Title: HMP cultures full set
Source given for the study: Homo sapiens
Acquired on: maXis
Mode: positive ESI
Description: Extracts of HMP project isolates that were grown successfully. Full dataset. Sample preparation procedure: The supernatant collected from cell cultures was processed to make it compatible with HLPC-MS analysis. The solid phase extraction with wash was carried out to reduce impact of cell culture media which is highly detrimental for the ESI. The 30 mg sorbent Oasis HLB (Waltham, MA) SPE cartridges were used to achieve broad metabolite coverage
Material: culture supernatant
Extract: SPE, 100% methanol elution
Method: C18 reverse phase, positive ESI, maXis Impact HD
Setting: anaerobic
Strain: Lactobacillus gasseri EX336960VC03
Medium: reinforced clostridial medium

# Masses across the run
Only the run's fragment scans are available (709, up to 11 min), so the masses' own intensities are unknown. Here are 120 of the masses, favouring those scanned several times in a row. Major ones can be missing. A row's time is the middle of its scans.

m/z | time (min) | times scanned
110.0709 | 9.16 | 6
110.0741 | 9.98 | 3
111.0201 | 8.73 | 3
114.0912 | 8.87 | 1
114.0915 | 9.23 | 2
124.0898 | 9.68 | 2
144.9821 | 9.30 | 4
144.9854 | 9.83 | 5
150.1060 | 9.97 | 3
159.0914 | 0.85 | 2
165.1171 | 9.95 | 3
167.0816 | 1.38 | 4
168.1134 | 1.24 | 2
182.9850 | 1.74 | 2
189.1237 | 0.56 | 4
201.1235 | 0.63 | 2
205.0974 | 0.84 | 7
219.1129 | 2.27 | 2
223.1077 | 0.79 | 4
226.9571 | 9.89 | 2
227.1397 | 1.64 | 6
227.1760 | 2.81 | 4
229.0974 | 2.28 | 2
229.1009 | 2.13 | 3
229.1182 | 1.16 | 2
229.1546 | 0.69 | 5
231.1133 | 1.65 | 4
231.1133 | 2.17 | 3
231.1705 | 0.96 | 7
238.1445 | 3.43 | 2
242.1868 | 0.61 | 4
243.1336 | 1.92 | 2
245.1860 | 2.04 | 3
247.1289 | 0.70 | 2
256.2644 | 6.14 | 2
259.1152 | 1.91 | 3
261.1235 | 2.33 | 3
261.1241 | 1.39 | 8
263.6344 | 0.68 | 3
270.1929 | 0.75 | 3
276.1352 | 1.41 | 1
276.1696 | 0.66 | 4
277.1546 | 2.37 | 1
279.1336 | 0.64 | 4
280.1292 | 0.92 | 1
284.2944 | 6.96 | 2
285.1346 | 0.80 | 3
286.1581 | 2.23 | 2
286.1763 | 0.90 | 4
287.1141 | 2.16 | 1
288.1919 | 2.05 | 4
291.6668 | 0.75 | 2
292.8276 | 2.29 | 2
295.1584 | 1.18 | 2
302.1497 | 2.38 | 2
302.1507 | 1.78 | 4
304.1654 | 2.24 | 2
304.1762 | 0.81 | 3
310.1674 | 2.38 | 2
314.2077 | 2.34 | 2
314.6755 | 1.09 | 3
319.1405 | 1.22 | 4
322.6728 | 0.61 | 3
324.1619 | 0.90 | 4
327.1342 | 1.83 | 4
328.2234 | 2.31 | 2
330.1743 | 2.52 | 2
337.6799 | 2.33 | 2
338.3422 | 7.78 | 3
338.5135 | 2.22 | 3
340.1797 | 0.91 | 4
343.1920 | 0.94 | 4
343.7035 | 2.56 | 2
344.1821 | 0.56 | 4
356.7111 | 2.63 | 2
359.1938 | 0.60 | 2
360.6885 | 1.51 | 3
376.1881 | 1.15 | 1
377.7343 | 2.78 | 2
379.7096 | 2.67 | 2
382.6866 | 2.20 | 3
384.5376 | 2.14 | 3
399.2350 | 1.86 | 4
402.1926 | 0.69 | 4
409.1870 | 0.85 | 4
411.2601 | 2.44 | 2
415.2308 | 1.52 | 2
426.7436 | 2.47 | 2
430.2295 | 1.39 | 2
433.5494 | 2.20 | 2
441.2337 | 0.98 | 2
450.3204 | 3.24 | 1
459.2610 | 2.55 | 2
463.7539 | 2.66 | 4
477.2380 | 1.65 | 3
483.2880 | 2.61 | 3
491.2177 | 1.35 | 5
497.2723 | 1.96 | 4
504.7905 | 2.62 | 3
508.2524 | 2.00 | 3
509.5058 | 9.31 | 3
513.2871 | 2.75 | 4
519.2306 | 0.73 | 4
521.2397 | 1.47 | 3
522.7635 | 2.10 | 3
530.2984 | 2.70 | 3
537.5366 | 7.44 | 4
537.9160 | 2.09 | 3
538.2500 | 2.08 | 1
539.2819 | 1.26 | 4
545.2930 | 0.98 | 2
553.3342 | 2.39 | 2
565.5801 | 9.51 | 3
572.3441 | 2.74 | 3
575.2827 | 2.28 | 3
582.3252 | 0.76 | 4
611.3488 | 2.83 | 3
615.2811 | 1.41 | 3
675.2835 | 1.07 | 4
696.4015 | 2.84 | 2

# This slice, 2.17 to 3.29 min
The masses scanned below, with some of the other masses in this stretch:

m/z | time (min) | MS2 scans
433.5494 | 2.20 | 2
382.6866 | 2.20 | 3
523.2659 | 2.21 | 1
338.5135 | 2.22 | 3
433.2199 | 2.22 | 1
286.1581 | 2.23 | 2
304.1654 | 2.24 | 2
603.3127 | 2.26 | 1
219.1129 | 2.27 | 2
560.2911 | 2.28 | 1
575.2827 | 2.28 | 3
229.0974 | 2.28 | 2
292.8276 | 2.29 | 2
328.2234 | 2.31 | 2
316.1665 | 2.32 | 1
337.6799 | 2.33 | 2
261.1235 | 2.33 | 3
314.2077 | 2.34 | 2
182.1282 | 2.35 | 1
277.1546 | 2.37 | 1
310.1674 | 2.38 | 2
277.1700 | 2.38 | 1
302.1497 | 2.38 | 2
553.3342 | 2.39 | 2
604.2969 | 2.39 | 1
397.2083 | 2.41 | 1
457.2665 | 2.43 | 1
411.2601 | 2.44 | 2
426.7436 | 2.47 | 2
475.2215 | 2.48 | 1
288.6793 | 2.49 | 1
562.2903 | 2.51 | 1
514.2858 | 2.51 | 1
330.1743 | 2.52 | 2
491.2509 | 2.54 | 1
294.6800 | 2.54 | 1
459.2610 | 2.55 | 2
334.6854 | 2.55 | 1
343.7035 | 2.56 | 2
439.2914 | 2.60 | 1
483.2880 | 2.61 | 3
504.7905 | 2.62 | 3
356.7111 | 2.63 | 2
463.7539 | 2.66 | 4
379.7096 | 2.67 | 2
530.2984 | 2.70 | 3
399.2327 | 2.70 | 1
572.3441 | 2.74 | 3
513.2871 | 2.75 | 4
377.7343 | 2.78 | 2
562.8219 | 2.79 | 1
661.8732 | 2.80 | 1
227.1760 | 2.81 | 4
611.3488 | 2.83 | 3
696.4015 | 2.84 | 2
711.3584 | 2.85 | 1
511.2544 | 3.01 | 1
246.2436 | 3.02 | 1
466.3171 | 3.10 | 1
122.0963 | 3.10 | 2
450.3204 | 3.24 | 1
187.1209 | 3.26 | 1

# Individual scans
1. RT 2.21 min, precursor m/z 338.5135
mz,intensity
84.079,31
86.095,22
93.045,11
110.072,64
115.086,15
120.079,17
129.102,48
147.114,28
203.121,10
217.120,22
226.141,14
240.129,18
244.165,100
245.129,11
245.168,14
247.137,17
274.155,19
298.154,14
Small ions: 115.086 C5H11N2O+.

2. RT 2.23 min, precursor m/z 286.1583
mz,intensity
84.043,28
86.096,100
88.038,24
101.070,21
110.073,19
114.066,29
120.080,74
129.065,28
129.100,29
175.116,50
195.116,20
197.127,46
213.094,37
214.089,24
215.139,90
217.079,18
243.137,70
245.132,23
Small ions: 101.070 C4H9N2O+, 88.038 C3H6NO2+, 86.096 C5H12N+. Possible markers: 86.096 (leucine or isoleucine immonium).

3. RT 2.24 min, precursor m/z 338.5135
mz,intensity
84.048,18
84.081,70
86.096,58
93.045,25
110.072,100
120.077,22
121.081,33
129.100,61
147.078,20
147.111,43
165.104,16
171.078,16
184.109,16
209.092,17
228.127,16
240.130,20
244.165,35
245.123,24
Small ions: 86.096 C5H12N+, 84.081 C5H10N+. Possible markers: 86.096 (leucine or isoleucine immonium), 84.081 (lysine or pipecolate immonium).

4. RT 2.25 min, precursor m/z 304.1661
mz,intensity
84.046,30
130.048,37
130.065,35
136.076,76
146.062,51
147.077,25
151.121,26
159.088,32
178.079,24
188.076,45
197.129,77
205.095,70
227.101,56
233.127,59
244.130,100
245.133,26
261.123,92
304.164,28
Composition C16H22N3O3+; not identified further. This scan alone may not settle the call.

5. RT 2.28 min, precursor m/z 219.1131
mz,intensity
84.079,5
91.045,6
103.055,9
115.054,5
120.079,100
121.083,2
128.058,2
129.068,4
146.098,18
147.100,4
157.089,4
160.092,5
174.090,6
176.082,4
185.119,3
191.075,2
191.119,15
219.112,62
Losses from the precursor: CO to 191.119. Composition C12H15N2O2+; not identified further. This scan alone may not settle the call.

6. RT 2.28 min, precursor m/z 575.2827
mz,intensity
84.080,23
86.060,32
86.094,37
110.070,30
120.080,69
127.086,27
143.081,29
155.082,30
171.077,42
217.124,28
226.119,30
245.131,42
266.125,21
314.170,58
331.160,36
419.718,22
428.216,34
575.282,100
[M+H]+ of C27H38N6O8; a weak lead is NC(=O)CCC(NC(=O)C1CCCN1C(=O)C1CCCN1C(=O)C(N)Cc1ccccc1)C(=O)NC(CO)C(=O)O or something close to it. This scan alone may not settle the call.

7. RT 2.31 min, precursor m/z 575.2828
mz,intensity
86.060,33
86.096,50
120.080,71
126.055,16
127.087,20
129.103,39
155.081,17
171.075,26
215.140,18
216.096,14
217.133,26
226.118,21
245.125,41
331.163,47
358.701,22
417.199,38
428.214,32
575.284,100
[M+H]+ of C27H38N6O8; a weak lead is NC(=O)CCC(NC(=O)C1CCCN1C(=O)C1CCCN1C(=O)C(N)Cc1ccccc1)C(=O)NC(CO)C(=O)O or something close to it. This scan alone may not settle the call.

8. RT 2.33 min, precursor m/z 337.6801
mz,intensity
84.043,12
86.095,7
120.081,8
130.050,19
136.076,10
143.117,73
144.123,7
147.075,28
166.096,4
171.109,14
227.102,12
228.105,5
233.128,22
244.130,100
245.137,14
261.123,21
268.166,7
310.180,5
Small ions: 130.050 C5H8NO3+.

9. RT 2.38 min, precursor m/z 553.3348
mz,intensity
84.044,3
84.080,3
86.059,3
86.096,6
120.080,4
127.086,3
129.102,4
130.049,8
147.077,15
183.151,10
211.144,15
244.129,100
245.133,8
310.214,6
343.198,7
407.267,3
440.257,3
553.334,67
Fragments: 244.129 C10H18N3O4+, 211.144 C11H19N2O2+, 147.077 C5H11N2O3+. [M+H]+ of C26H44N6O7; a weak lead is CC(C)CC(N)C(=O)N1CCCC1C(=O)NC(C(=O)N1CCCC1C(=O)NC(CCC(N)=O)C(=O)O)C(C)C or something close to it.

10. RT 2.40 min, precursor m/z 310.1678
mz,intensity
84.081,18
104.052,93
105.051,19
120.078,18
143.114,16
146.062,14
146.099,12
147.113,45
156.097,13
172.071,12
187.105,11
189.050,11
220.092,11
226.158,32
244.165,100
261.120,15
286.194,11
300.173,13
Small ions: 84.081 C5H10N+. Possible markers: 84.081 (lysine or pipecolate immonium).

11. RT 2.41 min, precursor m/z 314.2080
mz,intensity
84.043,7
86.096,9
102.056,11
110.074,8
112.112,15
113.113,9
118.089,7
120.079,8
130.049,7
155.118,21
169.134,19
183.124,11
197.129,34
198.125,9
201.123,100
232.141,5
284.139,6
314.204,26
Assigned ions: 201.123 C9H17N2O3+, 197.129 C10H17N2O2+. C15H28N3O4+; most likely C15H27N3O4 as [M+H]+. No structure assigned.
Candidates for C15H27N3O4 [M+H]+, with the chance of each: CC(C)CC(N)C(=O)N1CCC(C(=O)NC(C)C(=O)O)CC1 29%; CC=C(NC(=O)C(N)CC(C)C)C(=O)NC(C(=O)O)C(C)C (in silico) 3%; other 68%

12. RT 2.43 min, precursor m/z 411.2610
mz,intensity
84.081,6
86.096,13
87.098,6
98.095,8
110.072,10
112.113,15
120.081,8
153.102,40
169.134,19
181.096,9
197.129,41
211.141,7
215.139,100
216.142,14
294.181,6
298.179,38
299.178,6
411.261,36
Fragment formulas: 215.139 C10H19N2O3+, 197.129 C10H17N2O2+, 153.102 C8H13N2O+. C20H35N4O5+; most likely C20H34N4O5 as [M+H]+. No structure assigned.

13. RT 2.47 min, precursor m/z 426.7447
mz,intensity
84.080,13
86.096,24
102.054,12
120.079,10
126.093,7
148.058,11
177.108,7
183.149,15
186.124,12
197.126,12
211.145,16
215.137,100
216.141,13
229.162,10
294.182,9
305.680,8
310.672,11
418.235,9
Small ions: 86.096 C5H12N+, 84.080 C5H10N+. Possible markers: 86.096 (leucine or isoleucine immonium).

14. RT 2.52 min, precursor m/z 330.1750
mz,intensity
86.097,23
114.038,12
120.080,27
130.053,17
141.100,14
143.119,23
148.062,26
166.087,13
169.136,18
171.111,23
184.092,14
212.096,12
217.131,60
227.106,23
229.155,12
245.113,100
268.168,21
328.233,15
Small ions: 143.119 C7H15N2O+, 86.097 C5H12N+. Possible markers: 86.097 (leucine or isoleucine immonium).

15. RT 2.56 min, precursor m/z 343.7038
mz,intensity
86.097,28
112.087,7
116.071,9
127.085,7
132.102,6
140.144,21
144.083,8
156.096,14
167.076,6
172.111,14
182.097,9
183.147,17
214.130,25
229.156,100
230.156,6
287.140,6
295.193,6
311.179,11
Small ions: 140.144 C9H18N+, 116.071 C5H10NO2+, 86.097 C5H12N+. Possible markers: 86.097 (leucine or isoleucine immonium).

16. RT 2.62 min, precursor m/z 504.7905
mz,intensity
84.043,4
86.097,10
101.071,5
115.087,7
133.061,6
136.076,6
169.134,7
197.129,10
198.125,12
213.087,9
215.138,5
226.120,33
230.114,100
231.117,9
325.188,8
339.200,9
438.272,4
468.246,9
Small ions: 136.076 C8H10NO+, 115.087 C5H11N2O+, 101.071 C4H9N2O+, 86.097 C5H12N+.

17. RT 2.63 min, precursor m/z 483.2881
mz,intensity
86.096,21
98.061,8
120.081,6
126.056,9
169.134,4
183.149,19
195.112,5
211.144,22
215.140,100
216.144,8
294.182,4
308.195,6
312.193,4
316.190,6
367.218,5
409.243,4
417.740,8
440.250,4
Small ions: 126.056 C6H8NO2+, 98.061 C5H8NO+, 86.096 C5H12N+. Possible markers: 86.096 (leucine or isoleucine immonium).

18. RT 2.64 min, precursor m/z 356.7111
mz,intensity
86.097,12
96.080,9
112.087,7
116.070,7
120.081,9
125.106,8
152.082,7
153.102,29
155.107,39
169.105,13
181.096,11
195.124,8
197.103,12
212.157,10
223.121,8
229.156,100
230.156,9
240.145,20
Small ions: 116.070 C5H10NO2+, 86.097 C5H12N+.

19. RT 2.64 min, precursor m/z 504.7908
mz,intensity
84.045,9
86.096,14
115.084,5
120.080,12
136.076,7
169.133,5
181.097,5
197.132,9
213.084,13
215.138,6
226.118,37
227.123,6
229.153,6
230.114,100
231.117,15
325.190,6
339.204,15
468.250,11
Small ions: 86.096 C5H12N+, 84.045 C4H6NO+.

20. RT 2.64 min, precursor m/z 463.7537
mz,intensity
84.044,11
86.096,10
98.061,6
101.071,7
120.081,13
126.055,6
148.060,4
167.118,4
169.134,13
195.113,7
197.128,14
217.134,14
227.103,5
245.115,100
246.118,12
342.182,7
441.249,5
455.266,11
Small ions: 101.071 C4H9N2O+, 98.061 C5H8NO+, 86.096 C5H12N+, 84.044 C4H6NO+.

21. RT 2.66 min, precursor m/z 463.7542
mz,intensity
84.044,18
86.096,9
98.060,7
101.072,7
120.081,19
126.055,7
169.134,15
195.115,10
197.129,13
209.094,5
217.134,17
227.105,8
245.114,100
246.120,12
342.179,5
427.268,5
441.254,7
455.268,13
Small ions: 101.072 C4H9N2O+, 86.096 C5H12N+, 84.044 C4H6NO+. Possible markers: 84.044 (glutamate or glutamine fragment).

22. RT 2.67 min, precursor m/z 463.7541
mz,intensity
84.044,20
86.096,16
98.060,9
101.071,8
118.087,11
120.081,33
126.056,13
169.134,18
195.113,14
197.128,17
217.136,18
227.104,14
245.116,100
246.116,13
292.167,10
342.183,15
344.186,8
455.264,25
Small ions: 126.056 C6H8NO2+, 118.087 C5H12NO2+, 101.071 C4H9N2O+, 86.096 C5H12N+, 84.044 C4H6NO+. Possible markers: 86.096 (leucine or isoleucine immonium), 84.044 (glutamate or glutamine fragment).

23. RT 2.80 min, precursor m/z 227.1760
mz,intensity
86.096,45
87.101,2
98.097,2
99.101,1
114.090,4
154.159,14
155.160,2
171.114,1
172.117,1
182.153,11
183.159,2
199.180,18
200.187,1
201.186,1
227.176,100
Losses from the precursor: CO to 199.180. Fragments: 199.180 C11H23N2O+, 86.096 C5H12N+. [M+H]+ of C12H22N2O2; a weak lead is Cyclo(L-leucyl-leucyl), CC(C)CC1NC(=O)C(CC(C)C)NC1=O or something close to it.

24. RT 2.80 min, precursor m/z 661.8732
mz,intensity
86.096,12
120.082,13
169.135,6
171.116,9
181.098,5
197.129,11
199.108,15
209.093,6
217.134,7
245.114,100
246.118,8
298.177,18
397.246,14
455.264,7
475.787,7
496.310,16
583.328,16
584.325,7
Small ions: 86.096 C5H12N+.

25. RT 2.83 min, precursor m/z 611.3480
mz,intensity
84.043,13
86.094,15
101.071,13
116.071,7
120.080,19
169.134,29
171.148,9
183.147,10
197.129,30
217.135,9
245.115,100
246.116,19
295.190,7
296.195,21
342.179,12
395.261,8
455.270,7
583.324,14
Small ions: 116.071 C5H10NO2+, 101.071 C4H9N2O+.

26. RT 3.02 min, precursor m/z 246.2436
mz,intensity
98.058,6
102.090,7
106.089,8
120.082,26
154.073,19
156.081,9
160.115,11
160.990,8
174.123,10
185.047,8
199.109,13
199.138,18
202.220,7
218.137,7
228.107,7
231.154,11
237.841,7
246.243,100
Composition C14H32NO2+; not identified further. This scan alone may not settle the call.

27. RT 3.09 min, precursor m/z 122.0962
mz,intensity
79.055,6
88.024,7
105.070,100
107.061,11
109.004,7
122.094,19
Losses from the precursor: NH3 to 105.070. Composition C8H12N+; not identified further. This scan alone may not settle the call.

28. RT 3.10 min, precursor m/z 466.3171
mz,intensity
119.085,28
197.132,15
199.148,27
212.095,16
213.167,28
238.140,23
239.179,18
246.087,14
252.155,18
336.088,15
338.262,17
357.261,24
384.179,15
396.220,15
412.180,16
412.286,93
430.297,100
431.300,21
Losses from the precursor: 2 H2O to 430.297, 3 H2O to 412.286. Peaks explained: 430.297 C26H40NO4+, 412.286 C26H38NO3+, 357.261 C20H37O5+, 239.179 C18H23+, 199.148 C15H19+, 119.085 C9H11+. Best ion formula, uncertain: C26H44NO6+.
Candidates for C26H43NO6 [M+H]+, with the chance of each: CC(CCC(=O)NCC(=O)O)C1CCC2C3CC(O)C4CC(O)CCC4(C)C3CC(O)C12C 4%; CCCC(C)C1CCC2C3C(O)CC4CC(O)(NC(=O)C(=O)O)CCC4(C)C3CC(O)C12C 4%; CC(CCC(=O)NCC(=O)O)C1CCC2C3(O)CCC4CC(O)CCC4(C)C3CC(O)C12C 3%; other 89%

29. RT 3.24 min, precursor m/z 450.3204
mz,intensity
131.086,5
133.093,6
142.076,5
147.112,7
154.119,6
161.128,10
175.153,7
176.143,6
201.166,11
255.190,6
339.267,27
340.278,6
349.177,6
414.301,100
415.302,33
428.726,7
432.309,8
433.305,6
Losses from the precursor: 2 H2O to 414.301. Peaks explained: 414.301 C26H40NO3+, 339.267 C24H35O+. C26H44NO5+; most likely C26H43NO5 as [M+H]+. No structure assigned.

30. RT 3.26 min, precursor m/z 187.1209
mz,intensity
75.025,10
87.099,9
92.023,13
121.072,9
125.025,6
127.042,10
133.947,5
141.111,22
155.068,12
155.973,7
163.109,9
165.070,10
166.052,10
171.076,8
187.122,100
Best ion formula, uncertain: C10H16N2Na+. Another ion of the same compound would help confirm this.

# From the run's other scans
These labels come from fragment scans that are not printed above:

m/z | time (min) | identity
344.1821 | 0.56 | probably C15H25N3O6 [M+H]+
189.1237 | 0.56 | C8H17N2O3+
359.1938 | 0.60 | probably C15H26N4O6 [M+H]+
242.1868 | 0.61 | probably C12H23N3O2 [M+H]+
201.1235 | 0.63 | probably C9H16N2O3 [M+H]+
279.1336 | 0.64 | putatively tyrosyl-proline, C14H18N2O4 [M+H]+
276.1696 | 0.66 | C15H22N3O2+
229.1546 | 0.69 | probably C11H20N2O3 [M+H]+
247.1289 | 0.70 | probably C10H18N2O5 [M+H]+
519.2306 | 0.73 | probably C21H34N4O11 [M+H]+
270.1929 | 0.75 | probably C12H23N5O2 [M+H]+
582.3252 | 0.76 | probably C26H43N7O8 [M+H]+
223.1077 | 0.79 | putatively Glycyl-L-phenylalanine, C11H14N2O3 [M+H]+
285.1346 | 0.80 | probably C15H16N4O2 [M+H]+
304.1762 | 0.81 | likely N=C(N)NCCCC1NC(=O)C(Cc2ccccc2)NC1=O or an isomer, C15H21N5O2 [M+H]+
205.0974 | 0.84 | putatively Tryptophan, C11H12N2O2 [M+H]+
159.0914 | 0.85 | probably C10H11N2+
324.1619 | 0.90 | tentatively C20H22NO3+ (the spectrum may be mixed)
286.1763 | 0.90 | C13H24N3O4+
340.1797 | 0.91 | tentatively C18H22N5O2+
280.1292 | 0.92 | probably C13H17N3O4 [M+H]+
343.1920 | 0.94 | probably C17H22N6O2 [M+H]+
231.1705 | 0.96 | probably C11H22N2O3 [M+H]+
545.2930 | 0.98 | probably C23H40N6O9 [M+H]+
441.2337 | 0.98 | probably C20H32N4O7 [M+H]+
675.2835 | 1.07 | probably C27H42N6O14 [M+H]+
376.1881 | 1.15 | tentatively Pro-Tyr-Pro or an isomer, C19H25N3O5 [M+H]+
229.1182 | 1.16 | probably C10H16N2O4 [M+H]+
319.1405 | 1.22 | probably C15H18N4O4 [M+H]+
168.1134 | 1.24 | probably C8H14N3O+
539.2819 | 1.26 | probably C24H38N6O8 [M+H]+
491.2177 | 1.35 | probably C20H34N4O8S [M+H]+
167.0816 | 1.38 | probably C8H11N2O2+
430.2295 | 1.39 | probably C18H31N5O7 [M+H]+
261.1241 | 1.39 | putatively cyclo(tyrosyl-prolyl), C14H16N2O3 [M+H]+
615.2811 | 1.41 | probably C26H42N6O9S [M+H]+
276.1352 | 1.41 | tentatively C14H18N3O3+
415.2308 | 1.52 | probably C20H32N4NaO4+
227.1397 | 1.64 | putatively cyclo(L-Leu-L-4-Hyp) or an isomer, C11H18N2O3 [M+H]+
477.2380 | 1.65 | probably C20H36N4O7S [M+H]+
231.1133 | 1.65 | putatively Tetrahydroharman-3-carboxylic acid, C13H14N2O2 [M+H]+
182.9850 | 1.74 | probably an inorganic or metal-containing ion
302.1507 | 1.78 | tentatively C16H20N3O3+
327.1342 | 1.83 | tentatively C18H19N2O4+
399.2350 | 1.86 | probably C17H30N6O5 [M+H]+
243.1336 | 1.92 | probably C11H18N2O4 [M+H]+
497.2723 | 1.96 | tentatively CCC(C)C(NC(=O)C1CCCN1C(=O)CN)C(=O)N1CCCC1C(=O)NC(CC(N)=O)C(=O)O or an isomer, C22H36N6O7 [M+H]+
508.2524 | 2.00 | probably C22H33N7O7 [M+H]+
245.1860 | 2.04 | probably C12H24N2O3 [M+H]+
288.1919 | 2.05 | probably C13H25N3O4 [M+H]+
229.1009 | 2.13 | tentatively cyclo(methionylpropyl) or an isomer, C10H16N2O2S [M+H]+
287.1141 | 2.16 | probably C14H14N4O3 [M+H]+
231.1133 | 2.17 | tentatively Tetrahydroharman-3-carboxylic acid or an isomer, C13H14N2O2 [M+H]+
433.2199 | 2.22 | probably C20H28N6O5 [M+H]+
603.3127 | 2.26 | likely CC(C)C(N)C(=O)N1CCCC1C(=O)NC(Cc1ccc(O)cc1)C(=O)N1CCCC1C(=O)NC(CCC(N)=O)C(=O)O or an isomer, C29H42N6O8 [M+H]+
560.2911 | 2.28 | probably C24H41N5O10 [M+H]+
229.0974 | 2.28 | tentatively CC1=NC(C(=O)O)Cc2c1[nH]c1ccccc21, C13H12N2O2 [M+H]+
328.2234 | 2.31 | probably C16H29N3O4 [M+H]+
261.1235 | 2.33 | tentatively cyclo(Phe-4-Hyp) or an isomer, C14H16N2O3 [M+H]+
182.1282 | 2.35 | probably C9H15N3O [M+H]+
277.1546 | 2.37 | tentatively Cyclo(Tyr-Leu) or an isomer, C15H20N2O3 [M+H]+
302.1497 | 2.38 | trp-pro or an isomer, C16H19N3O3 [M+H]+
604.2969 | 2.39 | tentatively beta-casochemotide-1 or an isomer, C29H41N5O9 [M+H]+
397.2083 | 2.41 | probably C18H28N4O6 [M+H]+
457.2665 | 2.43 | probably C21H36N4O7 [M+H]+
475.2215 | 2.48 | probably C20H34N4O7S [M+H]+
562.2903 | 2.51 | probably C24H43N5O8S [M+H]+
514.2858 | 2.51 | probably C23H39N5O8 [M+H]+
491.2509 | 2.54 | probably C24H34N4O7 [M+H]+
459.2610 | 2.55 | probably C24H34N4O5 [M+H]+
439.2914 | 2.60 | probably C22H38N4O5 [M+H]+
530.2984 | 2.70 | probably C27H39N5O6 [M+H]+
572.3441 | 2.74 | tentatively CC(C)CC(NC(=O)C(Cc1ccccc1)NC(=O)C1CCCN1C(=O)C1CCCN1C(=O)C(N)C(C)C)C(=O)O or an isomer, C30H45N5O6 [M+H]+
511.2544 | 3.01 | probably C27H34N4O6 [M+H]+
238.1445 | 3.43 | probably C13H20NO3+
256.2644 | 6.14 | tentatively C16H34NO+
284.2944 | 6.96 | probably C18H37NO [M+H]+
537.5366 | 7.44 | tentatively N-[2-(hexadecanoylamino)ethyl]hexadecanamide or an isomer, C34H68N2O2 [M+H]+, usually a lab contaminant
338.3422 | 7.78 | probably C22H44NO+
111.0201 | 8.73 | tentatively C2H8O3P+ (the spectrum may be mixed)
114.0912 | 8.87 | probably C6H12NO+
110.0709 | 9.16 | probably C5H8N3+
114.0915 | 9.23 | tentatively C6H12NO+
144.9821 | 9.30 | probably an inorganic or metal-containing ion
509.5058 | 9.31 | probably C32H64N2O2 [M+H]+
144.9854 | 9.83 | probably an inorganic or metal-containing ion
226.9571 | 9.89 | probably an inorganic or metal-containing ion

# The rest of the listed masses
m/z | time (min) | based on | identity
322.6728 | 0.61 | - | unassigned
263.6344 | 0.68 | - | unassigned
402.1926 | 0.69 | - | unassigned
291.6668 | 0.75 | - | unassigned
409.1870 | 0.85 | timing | probably [2M+H]+ of the molecule that gives 205.0974 (putatively Tryptophan)
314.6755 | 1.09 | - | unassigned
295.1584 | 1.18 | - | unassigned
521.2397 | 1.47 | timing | probably [2M+H]+ of the molecule that gives 261.1241 (putatively cyclo(tyrosyl-prolyl))
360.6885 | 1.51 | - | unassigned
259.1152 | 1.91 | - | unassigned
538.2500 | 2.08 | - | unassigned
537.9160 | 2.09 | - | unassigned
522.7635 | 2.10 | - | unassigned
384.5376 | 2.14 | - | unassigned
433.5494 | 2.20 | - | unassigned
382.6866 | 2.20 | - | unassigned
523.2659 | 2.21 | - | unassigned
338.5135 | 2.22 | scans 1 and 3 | unassigned
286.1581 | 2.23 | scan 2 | unassigned
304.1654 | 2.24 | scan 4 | probably C16H22N3O3+
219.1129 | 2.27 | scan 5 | probably C12H15N2O2+
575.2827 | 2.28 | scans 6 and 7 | tentatively NC(=O)CCC(NC(=O)C1CCCN1C(=O)C1CCCN1C(=O)C(N)Cc1ccccc1)C(=O)NC(CO)C(=O)O or an isomer, C27H38N6O8 [M+H]+
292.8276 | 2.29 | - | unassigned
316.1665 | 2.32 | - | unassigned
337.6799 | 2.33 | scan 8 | unassigned
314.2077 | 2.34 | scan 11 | probably C15H27N3O4 [M+H]+
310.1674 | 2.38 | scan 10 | unassigned
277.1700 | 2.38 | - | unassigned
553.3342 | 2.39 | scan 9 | tentatively CC(C)CC(N)C(=O)N1CCCC1C(=O)NC(C(=O)N1CCCC1C(=O)NC(CCC(N)=O)C(=O)O)C(C)C or an isomer, C26H44N6O7 [M+H]+
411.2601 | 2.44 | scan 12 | probably C20H34N4O5 [M+H]+
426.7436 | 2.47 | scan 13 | unassigned
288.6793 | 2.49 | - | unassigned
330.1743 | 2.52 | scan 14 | unassigned
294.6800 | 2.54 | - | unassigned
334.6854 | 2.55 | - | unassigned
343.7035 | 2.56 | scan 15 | unassigned
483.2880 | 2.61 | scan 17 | unassigned
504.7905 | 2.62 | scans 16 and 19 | unassigned
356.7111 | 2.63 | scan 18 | unassigned
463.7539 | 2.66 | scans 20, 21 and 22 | unassigned
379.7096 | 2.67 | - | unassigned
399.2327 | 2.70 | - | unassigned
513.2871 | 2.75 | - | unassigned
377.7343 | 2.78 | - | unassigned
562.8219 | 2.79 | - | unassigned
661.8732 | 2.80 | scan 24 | unassigned
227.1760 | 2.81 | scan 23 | tentatively Cyclo(L-leucyl-leucyl) or an isomer, C12H22N2O2 [M+H]+
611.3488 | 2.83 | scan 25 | unassigned
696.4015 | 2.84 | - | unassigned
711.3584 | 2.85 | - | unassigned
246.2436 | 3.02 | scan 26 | probably C14H32NO2+
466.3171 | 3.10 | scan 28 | tentatively C26H44NO6+
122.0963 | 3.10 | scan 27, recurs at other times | probably C8H12N+ (perhaps background, or a peak's tail)
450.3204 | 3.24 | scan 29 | probably C26H43NO5 [M+H]+
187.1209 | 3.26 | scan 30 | tentatively C10H16N2Na+
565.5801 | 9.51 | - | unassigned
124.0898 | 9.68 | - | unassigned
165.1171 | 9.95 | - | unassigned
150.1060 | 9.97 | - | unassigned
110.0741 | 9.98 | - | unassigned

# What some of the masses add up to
- At 0.84 min, 2 masses probably come from one molecule, putatively Tryptophan (C11H12N2O2): 205.0974 [M+H]+ and 409.1870 [2M+H]+.
- At 1.39 min, 2 masses probably come from one molecule, putatively cyclo(tyrosyl-prolyl) (C14H16N2O3): 261.1241 [M+H]+ and 521.2397 [2M+H]+.